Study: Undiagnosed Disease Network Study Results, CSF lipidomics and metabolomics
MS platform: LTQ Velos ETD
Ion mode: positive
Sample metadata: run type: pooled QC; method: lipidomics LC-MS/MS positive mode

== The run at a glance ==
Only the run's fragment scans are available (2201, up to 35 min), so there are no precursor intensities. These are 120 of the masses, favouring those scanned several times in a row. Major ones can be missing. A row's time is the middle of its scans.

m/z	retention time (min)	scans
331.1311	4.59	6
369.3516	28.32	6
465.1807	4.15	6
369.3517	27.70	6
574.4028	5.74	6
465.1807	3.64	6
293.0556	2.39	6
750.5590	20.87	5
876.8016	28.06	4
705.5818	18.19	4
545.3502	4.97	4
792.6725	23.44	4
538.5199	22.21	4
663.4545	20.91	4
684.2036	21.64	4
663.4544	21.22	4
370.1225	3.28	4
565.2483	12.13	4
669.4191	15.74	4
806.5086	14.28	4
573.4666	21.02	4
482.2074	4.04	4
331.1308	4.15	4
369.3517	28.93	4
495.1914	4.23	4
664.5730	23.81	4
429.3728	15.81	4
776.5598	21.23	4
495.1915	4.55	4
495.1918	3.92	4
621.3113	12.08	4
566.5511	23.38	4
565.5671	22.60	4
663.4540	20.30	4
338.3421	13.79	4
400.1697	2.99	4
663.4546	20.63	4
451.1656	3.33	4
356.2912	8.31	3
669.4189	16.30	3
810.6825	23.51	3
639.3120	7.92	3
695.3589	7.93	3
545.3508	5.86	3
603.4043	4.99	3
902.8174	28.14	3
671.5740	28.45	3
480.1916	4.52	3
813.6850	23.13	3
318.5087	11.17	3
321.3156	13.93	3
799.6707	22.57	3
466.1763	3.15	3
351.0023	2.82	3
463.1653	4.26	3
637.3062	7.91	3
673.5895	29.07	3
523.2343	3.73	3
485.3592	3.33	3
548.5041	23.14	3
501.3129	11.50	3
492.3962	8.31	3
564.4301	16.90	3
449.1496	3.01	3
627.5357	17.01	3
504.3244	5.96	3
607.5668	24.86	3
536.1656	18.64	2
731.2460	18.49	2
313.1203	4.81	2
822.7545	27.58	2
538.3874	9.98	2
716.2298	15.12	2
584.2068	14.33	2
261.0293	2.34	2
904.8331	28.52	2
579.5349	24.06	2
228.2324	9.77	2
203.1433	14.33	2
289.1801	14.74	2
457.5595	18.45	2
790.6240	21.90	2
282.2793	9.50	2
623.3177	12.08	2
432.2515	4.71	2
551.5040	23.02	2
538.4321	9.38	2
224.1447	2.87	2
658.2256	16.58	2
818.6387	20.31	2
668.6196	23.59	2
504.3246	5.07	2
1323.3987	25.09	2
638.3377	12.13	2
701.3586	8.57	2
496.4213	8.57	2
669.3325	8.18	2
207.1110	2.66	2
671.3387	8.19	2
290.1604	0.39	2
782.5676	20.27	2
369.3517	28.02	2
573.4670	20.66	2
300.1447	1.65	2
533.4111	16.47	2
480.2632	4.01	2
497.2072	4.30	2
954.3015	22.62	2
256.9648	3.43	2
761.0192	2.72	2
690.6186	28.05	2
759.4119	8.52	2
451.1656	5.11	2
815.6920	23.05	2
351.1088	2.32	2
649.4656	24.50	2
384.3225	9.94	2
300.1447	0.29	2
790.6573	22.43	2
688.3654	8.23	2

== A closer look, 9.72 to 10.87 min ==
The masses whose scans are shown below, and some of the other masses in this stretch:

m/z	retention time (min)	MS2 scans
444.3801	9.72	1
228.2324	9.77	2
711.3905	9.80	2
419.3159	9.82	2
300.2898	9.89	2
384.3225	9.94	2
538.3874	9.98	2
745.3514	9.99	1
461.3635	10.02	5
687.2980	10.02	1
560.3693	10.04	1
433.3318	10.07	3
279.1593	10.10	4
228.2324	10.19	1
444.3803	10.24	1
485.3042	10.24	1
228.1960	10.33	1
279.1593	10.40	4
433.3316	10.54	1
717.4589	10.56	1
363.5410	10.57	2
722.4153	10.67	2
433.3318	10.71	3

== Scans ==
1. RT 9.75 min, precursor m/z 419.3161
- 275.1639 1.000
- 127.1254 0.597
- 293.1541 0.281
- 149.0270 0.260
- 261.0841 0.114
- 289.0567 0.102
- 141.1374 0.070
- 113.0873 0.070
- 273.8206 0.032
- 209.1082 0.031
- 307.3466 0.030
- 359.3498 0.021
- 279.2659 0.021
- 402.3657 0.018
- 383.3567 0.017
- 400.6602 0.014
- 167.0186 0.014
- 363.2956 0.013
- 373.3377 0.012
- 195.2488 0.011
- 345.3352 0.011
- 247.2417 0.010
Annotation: C26H43O4+; most likely C26H42O4 as [M+H]+. No structure assigned.

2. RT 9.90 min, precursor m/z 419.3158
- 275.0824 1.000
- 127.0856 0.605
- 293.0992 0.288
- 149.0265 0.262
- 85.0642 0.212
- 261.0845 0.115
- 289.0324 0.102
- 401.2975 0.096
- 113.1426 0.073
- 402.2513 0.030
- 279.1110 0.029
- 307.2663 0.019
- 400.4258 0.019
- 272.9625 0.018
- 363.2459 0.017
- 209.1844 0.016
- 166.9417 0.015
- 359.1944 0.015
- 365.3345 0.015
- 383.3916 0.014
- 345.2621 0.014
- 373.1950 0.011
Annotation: Composition C26H43O4+; not identified further. This scan alone may not settle the call. Much of the strong signal is not assigned to this ion.

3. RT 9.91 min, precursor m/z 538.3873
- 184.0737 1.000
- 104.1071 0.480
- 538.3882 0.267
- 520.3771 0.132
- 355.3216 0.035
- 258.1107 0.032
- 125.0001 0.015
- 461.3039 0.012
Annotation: Assigned product ions: 184.0737 C5H15NO4P+, 104.1071 C5H14NO+. Fragments are those of a lysophosphatidylcholine. Mass fits LPC 19:0, C27H56NO7P, as [M+H]+.

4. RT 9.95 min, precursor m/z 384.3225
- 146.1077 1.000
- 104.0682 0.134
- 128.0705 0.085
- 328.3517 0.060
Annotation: Composition C21H42N3O3+; not identified further. This scan alone may not settle the call.

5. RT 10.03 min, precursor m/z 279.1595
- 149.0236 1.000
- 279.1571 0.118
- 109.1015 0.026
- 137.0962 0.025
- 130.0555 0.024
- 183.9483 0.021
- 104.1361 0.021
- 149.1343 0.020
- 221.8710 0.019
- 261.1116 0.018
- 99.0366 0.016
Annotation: Tentatively Dibutyl phthalate, CCCCOC(=O)c1ccccc1C(=O)OCCCC or a related isomer (C16H22O4, [M+H]+). (p = 0.51) Likely class: Benzene and substituted derivatives.

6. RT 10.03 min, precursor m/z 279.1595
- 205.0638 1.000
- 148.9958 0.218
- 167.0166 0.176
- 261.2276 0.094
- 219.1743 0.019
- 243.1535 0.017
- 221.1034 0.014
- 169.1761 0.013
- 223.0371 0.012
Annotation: Composition C16H23O4+; not identified further. This scan alone may not settle the call. Much of the strong signal is not assigned to this ion.

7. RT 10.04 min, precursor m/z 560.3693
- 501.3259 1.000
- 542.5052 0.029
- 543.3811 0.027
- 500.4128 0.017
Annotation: Appears at about the same time as scan 3, and together they fit one molecule, C27H56NO7P, as [M+H]+ there and [M+Na]+ here. That would make the ion C27H56NNaO7P+.

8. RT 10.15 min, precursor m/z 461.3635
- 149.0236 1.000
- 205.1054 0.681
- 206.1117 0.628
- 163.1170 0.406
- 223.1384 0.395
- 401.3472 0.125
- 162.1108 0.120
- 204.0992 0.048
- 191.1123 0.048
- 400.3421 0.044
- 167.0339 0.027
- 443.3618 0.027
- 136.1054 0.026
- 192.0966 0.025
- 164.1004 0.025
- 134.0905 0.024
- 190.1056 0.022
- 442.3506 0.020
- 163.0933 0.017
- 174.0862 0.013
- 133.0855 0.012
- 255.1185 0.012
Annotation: Tentative composition C29H49O4+. Much of the strong signal is not assigned to this ion.

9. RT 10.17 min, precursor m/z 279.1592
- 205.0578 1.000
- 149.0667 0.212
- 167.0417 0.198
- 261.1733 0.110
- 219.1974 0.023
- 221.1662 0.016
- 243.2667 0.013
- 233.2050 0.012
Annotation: Composition C16H23O4+; not identified further. This scan alone may not settle the call. Much of the strong signal is not assigned to this ion.

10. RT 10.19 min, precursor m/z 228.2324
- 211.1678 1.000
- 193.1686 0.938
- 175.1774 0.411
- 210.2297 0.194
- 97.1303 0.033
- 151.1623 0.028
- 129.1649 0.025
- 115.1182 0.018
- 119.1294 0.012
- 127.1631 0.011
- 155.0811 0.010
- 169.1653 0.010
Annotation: Tentative composition C14H30NO+. This scan alone may not settle the call. Much of the strong signal is not assigned to this ion.

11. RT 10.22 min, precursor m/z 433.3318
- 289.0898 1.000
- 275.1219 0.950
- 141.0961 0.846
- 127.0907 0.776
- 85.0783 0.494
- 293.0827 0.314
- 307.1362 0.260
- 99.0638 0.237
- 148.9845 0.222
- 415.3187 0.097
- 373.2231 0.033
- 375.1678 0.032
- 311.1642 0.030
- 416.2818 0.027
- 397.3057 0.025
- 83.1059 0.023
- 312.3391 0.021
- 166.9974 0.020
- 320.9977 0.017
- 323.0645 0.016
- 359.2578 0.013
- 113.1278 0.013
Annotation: Tentative composition C27H45O4+. The call may need more than this one scan. Much of the strong signal is not assigned to this ion.

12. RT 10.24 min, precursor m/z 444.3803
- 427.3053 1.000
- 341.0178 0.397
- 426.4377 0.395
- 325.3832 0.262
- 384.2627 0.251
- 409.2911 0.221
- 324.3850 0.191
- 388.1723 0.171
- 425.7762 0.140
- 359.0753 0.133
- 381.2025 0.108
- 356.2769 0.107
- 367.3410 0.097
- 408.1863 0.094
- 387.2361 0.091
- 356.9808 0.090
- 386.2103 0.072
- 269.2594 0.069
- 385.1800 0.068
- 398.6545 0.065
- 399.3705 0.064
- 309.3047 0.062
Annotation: Reads as siloxane background ion. This scan alone may not settle the call. (p = 0.93)

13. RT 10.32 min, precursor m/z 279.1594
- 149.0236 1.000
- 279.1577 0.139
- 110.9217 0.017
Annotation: C16H23O4+; most likely C16H22O4 as [M+H]+. No structure assigned. (p = 0.93) Likely class: Benzene and substituted derivatives. This scan alone may not settle the call.

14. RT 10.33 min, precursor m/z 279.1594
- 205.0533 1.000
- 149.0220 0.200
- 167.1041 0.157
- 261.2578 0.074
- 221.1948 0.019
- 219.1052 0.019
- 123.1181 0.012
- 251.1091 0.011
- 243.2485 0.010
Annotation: Composition C16H23O4+; not identified further. This scan alone may not settle the call. Much of the strong signal is not assigned to this ion.

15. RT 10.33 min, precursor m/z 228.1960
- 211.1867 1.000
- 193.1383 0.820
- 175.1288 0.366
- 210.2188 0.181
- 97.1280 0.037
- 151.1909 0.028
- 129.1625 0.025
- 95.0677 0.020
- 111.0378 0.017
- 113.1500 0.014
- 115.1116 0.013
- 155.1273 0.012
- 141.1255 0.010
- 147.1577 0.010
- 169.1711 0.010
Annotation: Composition C13H26NO2+; not identified further. This scan alone may not settle the call. Much of the strong signal is not assigned to this ion.

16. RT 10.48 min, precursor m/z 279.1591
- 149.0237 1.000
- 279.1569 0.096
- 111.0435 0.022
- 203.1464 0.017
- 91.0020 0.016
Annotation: C16H23O4+; most likely C16H22O4 as [M+H]+. No structure assigned. (p = 0.86) Likely class: Benzene and substituted derivatives.

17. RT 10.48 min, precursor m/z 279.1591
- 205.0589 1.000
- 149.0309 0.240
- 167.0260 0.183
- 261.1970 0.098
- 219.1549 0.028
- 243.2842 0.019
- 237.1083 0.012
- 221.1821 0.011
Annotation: Composition C16H23O4+; not identified further. This scan alone may not settle the call. Much of the strong signal is not assigned to this ion.

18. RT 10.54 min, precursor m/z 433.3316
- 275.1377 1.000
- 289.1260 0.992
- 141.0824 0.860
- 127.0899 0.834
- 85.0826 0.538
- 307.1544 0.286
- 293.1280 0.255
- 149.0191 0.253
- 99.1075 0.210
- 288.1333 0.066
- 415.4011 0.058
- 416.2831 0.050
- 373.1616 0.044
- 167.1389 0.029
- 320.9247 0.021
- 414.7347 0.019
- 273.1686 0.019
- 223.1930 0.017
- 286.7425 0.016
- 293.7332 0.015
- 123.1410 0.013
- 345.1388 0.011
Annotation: Tentative composition C27H45O4+. This scan alone may not settle the call. Much of the strong signal is not assigned to this ion.

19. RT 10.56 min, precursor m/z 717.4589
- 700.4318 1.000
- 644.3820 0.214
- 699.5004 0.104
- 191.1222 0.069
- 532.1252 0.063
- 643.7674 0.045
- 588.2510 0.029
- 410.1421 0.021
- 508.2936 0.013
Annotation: Mass differences fit NH3 to 700.4318. [M+NH4]+ of C42H57N3O6, probably Antioxidant TH-1790, Cc1cc(C(C)(C)C)c(O)c(C)c1Cn1c(=O)n(Cc2c(C)cc(C(C)(C)C)c(O)c2C)c(=O)n(Cc2c(C)cc(C(C)(C)C)c(O)c2C)c1=O. This scan alone may not settle the call. (p = 0.76).
Possible structures for C42H57N3O6 [M+NH4]+ (probability): Antioxidant TH-1790, Cc1cc(C(C)(C)C)c(O)c(C)c1Cn1c(=O)n(Cc2c(C)cc(C(C)(C)C)c(O)c2C)c(=O)n(Cc2c(C)cc(C(C)(C)C)c(O)c2C)c1=O (0.76); something else (0.24)

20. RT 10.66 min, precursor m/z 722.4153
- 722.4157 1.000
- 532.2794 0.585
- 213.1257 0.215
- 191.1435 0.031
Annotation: [M+Na]+ of C42H57N3O6; best candidate, uncertain: Antioxidant TH-1790, Cc1cc(C(C)(C)C)c(O)c(C)c1Cn1c(=O)n(Cc2c(C)cc(C(C)(C)C)c(O)c2C)c(=O)n(Cc2c(C)cc(C(C)(C)C)c(O)c2C)c1=O. (p = 0.57). Likely class: Benzene and substituted derivatives.
Possible structures for C42H57N3O6 [M+Na]+ (probability): Antioxidant TH-1790, Cc1cc(C(C)(C)C)c(O)c(C)c1Cn1c(=O)n(Cc2c(C)cc(C(C)(C)C)c(O)c2C)c(=O)n(Cc2c(C)cc(C(C)(C)C)c(O)c2C)c1=O (0.57); CCc1cc(Cn2c(=O)n(Cc3cc(CC)c(O)c(C(C)(C)C)c3)c(=O)n(Cc3cc(CC)c(O)c(C(C)(C)C)c3)c2=O)cc(C(C)(C)C)c1O (0.04); CC(C)c1cc(Cn2c(=O)n(Cc3cc(C(C)C)c(O)c(C(C)C)c3)c(=O)n(Cc3cc(C(C)C)c(O)c(C(C)C)c3)c2=O)cc(C(C)C)c1O (0.04); something else (0.35)

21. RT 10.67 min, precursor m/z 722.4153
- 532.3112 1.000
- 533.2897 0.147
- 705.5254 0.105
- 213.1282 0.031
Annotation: [M+Na]+ of C42H57N3O6; best candidate, uncertain: Antioxidant TH-1790, Cc1cc(C(C)(C)C)c(O)c(C)c1Cn1c(=O)n(Cc2c(C)cc(C(C)(C)C)c(O)c2C)c(=O)n(Cc2c(C)cc(C(C)(C)C)c(O)c2C)c1=O. (p = 0.53). Likely class: Benzene and substituted derivatives. This scan alone may not settle the call.
Possible structures for C42H57N3O6 [M+Na]+ (probability): Antioxidant TH-1790, Cc1cc(C(C)(C)C)c(O)c(C)c1Cn1c(=O)n(Cc2c(C)cc(C(C)(C)C)c(O)c2C)c(=O)n(Cc2c(C)cc(C(C)(C)C)c(O)c2C)c1=O (0.53); CCc1cc(Cn2c(=O)n(Cc3cc(CC)c(O)c(C(C)(C)C)c3)c(=O)n(Cc3cc(CC)c(O)c(C(C)(C)C)c3)c2=O)cc(C(C)(C)C)c1O (0.03); CC(C)c1cc(Cn2c(=O)n(Cc3cc(C(C)C)c(O)c(C(C)C)c3)c(=O)n(Cc3cc(C(C)C)c(O)c(C(C)C)c3)c2=O)cc(C(C)C)c1O (0.03); something else (0.41)

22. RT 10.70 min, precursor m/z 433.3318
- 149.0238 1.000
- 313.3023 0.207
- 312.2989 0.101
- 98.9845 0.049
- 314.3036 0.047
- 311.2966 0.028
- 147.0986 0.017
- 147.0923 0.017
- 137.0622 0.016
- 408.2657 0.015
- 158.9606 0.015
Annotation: Formula candidates: C27H45O4+ 0.23. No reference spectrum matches.

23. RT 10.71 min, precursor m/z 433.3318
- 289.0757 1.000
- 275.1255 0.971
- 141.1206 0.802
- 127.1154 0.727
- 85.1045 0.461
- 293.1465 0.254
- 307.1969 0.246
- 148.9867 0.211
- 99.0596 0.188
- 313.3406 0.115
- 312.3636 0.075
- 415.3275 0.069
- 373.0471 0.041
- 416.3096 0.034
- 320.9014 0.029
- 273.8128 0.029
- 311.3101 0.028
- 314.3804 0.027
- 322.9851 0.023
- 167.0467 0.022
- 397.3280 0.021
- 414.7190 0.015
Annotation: Tentative composition C27H45O4+. This scan alone may not settle the call. Much of the strong signal is not assigned to this ion.

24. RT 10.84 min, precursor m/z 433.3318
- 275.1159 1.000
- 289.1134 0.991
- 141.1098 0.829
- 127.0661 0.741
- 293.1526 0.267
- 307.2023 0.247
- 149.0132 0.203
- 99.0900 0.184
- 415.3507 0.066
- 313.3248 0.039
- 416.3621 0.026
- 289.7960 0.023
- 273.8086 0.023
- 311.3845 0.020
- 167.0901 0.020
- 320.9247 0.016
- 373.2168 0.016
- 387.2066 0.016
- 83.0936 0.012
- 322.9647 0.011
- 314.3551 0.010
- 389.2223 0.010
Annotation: Tentative composition C27H45O4+. This scan alone may not settle the call. Much of the strong signal is not assigned to this ion.

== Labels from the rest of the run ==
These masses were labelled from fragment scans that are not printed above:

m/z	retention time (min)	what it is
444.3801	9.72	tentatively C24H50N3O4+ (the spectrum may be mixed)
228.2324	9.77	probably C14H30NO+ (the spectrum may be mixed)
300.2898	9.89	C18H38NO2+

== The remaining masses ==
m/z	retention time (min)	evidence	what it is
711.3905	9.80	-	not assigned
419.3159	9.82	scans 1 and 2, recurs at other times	probably C26H42O4 [M+H]+ (perhaps background, or a peak's tail)
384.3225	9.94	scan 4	probably C21H42N3O3+
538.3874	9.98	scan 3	LPC 19:0, C27H56NO7P [M+H]+
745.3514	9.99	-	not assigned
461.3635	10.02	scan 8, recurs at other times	tentatively C29H49O4+ (the spectrum may be mixed) (perhaps background, or a peak's tail)
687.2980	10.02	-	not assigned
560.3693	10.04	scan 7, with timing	probably [M+Na]+ of the molecule that gives 538.3874 (LPC 19:0)
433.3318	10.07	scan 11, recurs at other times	tentatively C27H45O4+ (the spectrum may be mixed) (perhaps background, or a peak's tail)
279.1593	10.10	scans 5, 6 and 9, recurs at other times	tentatively Dibutyl phthalate or an isomer, C16H22O4 [M+H]+, usually a lab contaminant (perhaps background, or a peak's tail)
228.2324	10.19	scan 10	tentatively C14H30NO+ (the spectrum may be mixed)
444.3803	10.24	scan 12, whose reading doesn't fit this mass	not assigned
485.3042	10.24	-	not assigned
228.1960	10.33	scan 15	probably C13H26NO2+ (the spectrum may be mixed)
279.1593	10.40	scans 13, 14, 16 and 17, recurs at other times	probably C16H22O4 [M+H]+ (perhaps background, or a peak's tail)
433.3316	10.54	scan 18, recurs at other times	tentatively C27H45O4+ (the spectrum may be mixed) (perhaps background, or a peak's tail)
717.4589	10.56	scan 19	likely Antioxidant TH-1790, C42H57N3O6 [M+NH4]+, usually a lab contaminant
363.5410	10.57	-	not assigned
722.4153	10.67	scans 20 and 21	tentatively Antioxidant TH-1790, C42H57N3O6 [M+Na]+, usually a lab contaminant
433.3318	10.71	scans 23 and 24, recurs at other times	tentatively C27H45O4+ (the spectrum may be mixed) (perhaps background, or a peak's tail)

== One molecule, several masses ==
- At 9.98 min, 2 masses probably come from one molecule, LPC 19:0 (C27H56NO7P): 538.3874 [M+H]+ and 560.3693 [M+Na]+.